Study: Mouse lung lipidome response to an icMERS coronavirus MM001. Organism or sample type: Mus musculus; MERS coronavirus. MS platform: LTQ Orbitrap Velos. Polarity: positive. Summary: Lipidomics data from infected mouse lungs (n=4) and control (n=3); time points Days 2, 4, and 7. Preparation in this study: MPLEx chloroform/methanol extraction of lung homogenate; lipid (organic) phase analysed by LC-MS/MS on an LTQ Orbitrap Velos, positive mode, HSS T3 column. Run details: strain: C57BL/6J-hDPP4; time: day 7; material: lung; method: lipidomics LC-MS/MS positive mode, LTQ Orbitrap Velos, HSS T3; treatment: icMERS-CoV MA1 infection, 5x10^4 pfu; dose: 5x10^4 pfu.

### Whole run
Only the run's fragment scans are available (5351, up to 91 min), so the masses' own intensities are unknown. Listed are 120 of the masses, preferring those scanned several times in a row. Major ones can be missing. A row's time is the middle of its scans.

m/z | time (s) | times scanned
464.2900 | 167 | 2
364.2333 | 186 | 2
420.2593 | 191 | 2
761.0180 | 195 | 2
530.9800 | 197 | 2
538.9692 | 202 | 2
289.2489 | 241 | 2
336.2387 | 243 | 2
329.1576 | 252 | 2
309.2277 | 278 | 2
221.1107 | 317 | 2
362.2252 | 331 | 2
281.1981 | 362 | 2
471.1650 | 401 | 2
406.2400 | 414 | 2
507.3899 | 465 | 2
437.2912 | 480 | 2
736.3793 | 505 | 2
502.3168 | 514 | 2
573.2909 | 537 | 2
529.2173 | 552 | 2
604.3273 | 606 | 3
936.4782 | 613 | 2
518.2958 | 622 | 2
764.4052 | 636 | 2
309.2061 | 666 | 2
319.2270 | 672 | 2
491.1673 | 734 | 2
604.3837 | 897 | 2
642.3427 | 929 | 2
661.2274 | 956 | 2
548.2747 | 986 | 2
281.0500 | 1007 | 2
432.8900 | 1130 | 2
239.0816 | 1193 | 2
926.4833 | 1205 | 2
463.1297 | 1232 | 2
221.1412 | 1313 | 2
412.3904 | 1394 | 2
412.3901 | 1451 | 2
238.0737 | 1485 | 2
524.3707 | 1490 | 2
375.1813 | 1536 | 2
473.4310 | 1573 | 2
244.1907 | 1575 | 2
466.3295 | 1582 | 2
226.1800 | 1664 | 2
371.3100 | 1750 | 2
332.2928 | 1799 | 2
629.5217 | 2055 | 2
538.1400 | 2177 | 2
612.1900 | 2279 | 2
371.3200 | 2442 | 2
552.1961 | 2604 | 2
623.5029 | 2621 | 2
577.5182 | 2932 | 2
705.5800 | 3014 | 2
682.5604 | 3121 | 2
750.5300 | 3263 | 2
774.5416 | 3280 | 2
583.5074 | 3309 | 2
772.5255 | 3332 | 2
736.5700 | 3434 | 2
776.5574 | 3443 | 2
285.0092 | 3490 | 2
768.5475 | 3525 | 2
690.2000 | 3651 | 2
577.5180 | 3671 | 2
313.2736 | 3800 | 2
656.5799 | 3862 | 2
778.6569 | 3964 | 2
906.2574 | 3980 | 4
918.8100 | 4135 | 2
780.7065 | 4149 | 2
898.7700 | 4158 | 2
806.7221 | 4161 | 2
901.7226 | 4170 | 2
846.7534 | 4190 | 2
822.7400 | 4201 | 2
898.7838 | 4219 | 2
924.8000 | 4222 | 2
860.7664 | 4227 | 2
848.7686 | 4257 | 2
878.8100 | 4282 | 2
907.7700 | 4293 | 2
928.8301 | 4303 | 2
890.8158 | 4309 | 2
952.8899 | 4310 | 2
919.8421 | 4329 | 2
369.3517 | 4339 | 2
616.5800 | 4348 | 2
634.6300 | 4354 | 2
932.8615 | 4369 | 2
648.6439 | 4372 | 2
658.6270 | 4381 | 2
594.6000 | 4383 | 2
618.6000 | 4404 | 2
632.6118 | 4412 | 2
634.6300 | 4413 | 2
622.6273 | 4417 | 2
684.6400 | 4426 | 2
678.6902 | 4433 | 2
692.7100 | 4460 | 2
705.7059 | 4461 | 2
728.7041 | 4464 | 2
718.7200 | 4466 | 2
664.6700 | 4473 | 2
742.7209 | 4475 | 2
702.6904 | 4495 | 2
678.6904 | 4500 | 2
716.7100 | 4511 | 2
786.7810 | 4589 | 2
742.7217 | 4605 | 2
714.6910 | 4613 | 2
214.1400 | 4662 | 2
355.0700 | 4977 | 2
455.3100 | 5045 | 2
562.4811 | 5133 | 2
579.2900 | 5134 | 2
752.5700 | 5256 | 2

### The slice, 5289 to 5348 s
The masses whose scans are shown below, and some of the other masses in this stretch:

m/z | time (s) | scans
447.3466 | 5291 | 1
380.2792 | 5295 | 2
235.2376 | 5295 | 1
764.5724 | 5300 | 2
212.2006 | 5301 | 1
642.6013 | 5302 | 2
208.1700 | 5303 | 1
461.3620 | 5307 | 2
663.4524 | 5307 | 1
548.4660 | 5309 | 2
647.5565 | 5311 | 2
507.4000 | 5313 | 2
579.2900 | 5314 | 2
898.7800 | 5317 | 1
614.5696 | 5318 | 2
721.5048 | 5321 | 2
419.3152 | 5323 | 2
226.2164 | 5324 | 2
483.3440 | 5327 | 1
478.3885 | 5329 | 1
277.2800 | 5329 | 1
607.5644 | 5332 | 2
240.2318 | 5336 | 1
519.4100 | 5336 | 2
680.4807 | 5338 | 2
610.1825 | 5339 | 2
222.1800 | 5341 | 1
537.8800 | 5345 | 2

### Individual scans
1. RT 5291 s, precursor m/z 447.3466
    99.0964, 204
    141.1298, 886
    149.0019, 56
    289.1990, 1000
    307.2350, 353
Tentative composition C28H47O4+. Some main peaks are unassigned, so the spectrum may be mixed.

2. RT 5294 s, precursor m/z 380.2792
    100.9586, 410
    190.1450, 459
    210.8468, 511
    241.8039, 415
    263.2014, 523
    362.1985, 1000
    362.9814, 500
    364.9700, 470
Tentative composition C22H38NO4+.

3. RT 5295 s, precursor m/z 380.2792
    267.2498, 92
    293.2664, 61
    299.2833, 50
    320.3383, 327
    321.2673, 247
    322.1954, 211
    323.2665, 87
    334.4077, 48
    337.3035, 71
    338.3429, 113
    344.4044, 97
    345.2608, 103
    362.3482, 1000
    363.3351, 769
Tentative composition C22H38NO4+. This scan alone may not settle the call. Some main peaks are unassigned, so the spectrum may be mixed.

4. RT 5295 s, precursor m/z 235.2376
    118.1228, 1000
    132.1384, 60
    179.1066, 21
The ion is C12H31N2O2+. Confidence 0.97.
Peak formulas, by exact mass: 118.1228 C6H16NO+; 132.1384 C7H18NO+

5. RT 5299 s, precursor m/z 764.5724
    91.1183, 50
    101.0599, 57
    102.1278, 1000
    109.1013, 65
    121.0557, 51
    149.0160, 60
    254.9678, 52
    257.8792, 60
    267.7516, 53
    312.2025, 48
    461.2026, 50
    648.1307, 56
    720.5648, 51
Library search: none. No formula scored well. Low-mass fragments fit 109.1013 C8H13+, 102.1278 C6H16N+.

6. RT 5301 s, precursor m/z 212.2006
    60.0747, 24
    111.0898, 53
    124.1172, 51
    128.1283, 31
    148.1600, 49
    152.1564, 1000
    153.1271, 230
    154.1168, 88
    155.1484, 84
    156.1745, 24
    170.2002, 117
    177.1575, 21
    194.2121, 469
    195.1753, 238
The ion is C13H26NO+. Confidence 0.94.
Peak formulas, by exact mass: 153.1271 C10H17O+; 195.1753 C13H23O+

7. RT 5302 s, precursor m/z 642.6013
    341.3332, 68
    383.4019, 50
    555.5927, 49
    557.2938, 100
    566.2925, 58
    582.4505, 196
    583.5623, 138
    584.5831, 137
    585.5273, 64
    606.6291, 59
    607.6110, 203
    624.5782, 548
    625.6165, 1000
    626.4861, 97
Tentative composition C39H80NO5+.

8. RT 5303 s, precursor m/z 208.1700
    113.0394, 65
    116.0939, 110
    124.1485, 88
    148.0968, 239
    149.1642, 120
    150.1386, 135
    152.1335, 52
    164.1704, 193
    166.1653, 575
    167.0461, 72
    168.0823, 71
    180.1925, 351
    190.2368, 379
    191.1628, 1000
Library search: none. No formula scored well.

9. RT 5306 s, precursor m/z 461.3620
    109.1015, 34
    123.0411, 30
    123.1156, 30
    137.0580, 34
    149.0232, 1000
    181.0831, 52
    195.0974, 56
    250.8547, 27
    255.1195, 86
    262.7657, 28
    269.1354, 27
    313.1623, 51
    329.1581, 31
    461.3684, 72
Tentative composition C29H49O4+. This spectrum alone may not be enough to confirm it. Confidence 0.70.
Peak formulas, by exact mass: 149.0232 C8H5O3+

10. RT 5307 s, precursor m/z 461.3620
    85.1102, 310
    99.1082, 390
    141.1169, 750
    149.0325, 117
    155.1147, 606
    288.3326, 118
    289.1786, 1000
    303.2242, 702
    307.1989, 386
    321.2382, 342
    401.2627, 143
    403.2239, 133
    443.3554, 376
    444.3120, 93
Tentative composition C29H49O4+. Some main peaks are unassigned, so the spectrum may be mixed.

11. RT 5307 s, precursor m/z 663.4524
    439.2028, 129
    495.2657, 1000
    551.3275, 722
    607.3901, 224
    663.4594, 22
Likely Tris(2,4-di-tert-butylphenyl)phosphate, CC(C)(C)c1ccc(OP(=O)(Oc2ccc(C(C)(C)C)cc2C(C)(C)C)Oc2ccc(C(C)(C)C)cc2C(C)(C)C)c(C(C)(C)C)c1 (C42H63O4P, [M+H]+). Confidence 0.80. Class: Organic phosphoric acids and derivatives.
Peak formulas, by exact mass: 439.2028 C26H32O4P+; 495.2657 C30H40O4P+; 551.3275 C34H48O4P+; 607.3901 C38H56O4P+; 663.4594 precursor
Possible structures for C42H63O4P [M+H]+ (probability): Tris(2,4-di-tert-butylphenyl)phosphate, CC(C)(C)c1ccc(OP(=O)(Oc2ccc(C(C)(C)C)cc2C(C)(C)C)Oc2ccc(C(C)(C)C)cc2C(C)(C)C)c(C(C)(C)C)c1: 0.80; tris(3,5-ditert-butylphenyl) phosphate, CC(C)(C)c1cc(OP(=O)(Oc2cc(C(C)(C)C)cc(C(C)(C)C)c2)Oc2cc(C(C)(C)C)cc(C(C)(C)C)c2)cc(C(C)(C)C)c1: 0.04; other: 0.16

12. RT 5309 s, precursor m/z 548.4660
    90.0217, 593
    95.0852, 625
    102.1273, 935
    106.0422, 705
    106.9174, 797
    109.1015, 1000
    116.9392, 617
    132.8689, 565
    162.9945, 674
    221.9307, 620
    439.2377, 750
Tentative composition C34H62NO4+.

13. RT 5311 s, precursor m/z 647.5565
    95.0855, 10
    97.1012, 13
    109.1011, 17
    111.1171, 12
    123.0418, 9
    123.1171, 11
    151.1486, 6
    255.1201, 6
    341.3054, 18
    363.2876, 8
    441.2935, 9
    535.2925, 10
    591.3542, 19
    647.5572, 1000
The ion is C39H76NaO5+. Confidence 0.99. Class: Glycerolipids.
Peak formulas, by exact mass: 95.0855 C7H11+; 97.1012 C7H13+; 109.1011 C8H13+; 111.1171 C8H15+; 123.0418 C5H8NaO2+; 123.1171 C9H15+; 151.1486 C11H19+; 255.1201 C11H20NaO5+; 341.3054 C21H41O3+; 363.2876 C21H40NaO3+; 647.5572 precursor

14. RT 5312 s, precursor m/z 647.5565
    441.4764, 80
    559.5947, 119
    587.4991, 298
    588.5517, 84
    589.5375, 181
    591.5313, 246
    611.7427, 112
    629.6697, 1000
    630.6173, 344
The ion is C39H76NaO5+. This scan alone may not settle the call.

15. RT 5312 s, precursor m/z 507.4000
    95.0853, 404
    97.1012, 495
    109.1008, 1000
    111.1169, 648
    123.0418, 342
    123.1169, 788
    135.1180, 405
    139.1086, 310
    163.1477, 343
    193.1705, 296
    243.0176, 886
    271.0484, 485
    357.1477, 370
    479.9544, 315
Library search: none. No formula scored well. Low-mass fragments fit 163.1477 C12H19+, 123.1169 C9H15+, 111.1169 C8H15+, 109.1008 C8H13+, 97.1012 C7H13+, 95.0853 C7H11+.

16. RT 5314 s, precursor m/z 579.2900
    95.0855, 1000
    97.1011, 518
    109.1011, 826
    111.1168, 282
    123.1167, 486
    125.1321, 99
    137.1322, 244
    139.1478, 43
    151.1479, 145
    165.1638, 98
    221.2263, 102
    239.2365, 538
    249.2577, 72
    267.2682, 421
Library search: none. Candidate ion formulas, none certain: C29H43N2O10+ 0.08. Low-mass fragments fit 165.1638 C12H21+, 151.1479 C11H19+, 137.1322 C10H17+, 125.1321 C9H17+, 123.1167 C9H15+, 111.1168 C8H15+, 109.1011 C8H13+, 97.1011 C7H13+, 95.0855 C7H11+.

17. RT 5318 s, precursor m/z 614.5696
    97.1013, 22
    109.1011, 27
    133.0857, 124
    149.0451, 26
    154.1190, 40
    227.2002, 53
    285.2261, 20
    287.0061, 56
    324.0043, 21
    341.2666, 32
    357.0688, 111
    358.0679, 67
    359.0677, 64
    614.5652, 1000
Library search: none. No formula scored well. Low-mass fragments fit 109.1011 C8H13+, 97.1013 C7H13+.

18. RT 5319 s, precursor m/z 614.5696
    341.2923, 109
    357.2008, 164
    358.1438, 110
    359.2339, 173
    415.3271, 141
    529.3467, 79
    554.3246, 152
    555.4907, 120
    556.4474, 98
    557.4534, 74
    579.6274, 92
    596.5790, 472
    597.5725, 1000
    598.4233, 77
Tentative composition C37H76NO5+.

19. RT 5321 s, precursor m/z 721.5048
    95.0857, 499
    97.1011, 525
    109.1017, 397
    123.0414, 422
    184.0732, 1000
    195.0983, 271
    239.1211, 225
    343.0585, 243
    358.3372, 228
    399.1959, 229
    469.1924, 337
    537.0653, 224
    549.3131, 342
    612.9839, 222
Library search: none. No formula scored well. Low-mass fragments fit 109.1017 C8H13+, 97.1011 C7H13+, 95.0857 C7H11+.

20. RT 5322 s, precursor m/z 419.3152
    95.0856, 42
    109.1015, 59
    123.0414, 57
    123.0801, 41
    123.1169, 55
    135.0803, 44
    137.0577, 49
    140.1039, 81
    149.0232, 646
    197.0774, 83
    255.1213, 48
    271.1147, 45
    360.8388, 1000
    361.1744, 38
Likely formula C26H42O4 ([M+H]+, ion C26H43O4+).

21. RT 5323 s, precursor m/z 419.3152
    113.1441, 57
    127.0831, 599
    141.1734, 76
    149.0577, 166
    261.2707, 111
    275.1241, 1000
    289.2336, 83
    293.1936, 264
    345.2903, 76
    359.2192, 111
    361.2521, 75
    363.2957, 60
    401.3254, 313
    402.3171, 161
Tentative composition C26H43O4+. This scan alone may not settle the call. Some main peaks are unassigned, so the spectrum may be mixed.

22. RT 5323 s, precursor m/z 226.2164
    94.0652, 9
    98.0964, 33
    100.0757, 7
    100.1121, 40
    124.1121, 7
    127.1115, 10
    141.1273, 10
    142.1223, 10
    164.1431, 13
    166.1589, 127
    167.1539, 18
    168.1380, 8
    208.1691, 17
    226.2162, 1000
Likely formula C14H27NO ([M+H]+, ion C14H28NO+). Confidence 0.86.
Peak formulas, by exact mass: 94.0652 C6H8N+; 98.0964 C6H12N+; 100.0757 C5H10NO+; 100.1121 C6H14N+; 124.1121 C8H14N+; 127.1115 C8H15O+; 141.1273 C9H17O+; 142.1223 C8H16NO+; 164.1431 C11H18N+; 166.1589 C11H20N+; 168.1380 C10H18NO+; 226.2162 precursor

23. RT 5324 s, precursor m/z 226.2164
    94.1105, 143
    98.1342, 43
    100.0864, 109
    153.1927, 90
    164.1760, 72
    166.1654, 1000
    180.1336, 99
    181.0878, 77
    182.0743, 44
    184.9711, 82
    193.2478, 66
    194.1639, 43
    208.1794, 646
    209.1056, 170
The ion is C14H28NO+. This scan alone may not settle the call. Some main peaks are unassigned, so the spectrum may be mixed.

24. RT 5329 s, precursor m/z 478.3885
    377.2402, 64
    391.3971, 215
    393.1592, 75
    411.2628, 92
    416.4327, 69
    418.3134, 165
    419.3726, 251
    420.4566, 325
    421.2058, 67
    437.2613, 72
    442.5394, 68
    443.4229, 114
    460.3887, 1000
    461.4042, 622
Tentative composition C29H52NO4+.

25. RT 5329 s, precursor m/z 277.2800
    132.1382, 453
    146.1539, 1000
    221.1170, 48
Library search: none. No formula scored well.

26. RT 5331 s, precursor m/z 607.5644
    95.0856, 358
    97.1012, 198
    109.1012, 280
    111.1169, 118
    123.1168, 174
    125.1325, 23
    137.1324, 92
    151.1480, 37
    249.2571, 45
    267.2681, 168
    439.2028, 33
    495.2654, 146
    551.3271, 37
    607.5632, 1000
Likely formula C39H76O5 ([M+H-H2O]+, ion C39H75O4+). Confidence 0.76. Class: Glycerolipids.
Peak formulas, by exact mass: 95.0856 C7H11+; 97.1012 C7H13+; 109.1012 C8H13+; 111.1169 C8H15+; 123.1168 C9H15+; 125.1325 C9H17+; 137.1324 C10H17+; 151.1480 C11H19+; 249.2571 C18H33+; 267.2681 C18H35O+; 607.5632 precursor

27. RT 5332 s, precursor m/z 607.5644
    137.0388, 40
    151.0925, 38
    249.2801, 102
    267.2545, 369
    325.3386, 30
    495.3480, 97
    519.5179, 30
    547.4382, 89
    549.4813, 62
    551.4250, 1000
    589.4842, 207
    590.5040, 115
The ion is C39H75O4+. This scan alone may not settle the call.

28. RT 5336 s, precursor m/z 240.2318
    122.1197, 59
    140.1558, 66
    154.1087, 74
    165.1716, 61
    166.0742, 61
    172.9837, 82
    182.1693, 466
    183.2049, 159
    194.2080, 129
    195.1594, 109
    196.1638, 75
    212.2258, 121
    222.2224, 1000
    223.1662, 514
Likely formula C15H29NO ([M+H]+, ion C15H30NO+). Some main peaks are unassigned, so the spectrum may be mixed.

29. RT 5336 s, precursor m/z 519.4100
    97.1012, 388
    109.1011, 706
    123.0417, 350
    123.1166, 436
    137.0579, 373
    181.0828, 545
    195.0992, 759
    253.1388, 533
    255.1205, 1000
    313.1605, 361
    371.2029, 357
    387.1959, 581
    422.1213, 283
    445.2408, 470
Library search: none. No formula scored well. Low-mass fragments fit 123.1166 C9H15+, 109.1011 C8H13+, 97.1012 C7H13+.

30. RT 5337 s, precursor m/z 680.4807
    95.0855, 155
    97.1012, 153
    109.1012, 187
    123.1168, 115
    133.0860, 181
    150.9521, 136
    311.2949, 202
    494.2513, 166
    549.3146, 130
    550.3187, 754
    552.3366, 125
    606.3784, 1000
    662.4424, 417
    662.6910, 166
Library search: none. No formula scored well. Low-mass fragments fit 123.1168 C9H15+, 109.1012 C8H13+, 97.1012 C7H13+, 95.0855 C7H11+.

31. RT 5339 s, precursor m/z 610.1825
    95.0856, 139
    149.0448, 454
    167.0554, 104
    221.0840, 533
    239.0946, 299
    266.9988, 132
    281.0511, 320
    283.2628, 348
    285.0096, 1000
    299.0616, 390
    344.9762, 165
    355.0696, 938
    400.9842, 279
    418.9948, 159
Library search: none. No formula scored well. Low-mass fragments fit 95.0856 C7H11+.

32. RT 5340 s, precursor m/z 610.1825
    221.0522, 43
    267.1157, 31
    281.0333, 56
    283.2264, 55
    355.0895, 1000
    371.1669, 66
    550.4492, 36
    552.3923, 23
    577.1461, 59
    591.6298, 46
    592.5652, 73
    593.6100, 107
Reads as siloxane background ion. This scan alone may not settle the call. Confidence 0.93.

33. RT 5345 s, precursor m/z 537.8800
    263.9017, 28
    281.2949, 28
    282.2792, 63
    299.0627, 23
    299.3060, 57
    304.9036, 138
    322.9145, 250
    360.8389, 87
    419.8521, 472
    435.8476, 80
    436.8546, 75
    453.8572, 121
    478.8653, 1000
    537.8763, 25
Reads as inorganic or metal-containing ion. Confidence 0.80.

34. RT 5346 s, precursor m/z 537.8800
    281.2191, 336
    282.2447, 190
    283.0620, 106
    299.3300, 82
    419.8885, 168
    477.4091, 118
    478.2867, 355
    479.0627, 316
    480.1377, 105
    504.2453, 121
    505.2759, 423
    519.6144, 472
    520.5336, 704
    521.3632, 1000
Reads as inorganic or metal-containing ion. This scan alone may not settle the call. Confidence 0.78.

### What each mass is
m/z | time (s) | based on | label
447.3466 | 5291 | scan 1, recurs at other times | tentatively C28H47O4+ (the spectrum may be mixed) (perhaps background, or a peak's tail)
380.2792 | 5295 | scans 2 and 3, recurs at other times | tentatively C22H38NO4+ (perhaps background, or a peak's tail)
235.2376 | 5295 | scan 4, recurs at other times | C12H31N2O2+ (perhaps background, or a peak's tail)
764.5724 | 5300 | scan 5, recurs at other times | not assigned (perhaps background, or a peak's tail)
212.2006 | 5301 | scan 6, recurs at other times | C13H26NO+ (perhaps background, or a peak's tail)
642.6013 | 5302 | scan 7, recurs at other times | tentatively C39H80NO5+ (perhaps background, or a peak's tail)
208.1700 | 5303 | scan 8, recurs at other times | not assigned (perhaps background, or a peak's tail)
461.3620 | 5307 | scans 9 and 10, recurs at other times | tentatively C29H49O4+ (perhaps background, or a peak's tail)
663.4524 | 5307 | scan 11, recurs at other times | likely Tris(2,4-di-tert-butylphenyl)phosphate, C42H63O4P [M+H]+, usually a lab contaminant (perhaps background, or a peak's tail)
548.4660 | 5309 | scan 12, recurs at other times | tentatively C34H62NO4+ (perhaps background, or a peak's tail)
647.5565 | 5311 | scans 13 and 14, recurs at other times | C39H76NaO5+ (perhaps background, or a peak's tail)
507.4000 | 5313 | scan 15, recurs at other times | not assigned (perhaps background, or a peak's tail)
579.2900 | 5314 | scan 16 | not assigned
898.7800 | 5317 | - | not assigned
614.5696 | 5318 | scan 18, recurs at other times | tentatively C37H76NO5+ (perhaps background, or a peak's tail)
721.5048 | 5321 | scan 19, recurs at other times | not assigned (perhaps background, or a peak's tail)
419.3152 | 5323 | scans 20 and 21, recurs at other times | probably C26H42O4 [M+H]+ (perhaps background, or a peak's tail)
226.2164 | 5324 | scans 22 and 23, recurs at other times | probably C14H27NO [M+H]+ (perhaps background, or a peak's tail)
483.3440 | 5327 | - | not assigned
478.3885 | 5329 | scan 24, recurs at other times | tentatively C29H52NO4+ (perhaps background, or a peak's tail)
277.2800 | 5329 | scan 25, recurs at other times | not assigned (perhaps background, or a peak's tail)
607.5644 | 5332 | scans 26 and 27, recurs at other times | probably C39H76O5 [M+H-H2O]+ (perhaps background, or a peak's tail)
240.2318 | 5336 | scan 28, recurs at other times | probably C15H29NO [M+H]+ (the spectrum may be mixed) (perhaps background, or a peak's tail)
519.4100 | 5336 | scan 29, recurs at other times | not assigned (perhaps background, or a peak's tail)
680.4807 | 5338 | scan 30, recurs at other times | not assigned (perhaps background, or a peak's tail)
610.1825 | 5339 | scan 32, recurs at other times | probably a siloxane background ion (perhaps background, or a peak's tail)
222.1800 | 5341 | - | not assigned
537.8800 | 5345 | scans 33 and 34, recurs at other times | probably an inorganic or metal-containing ion (perhaps background, or a peak's tail)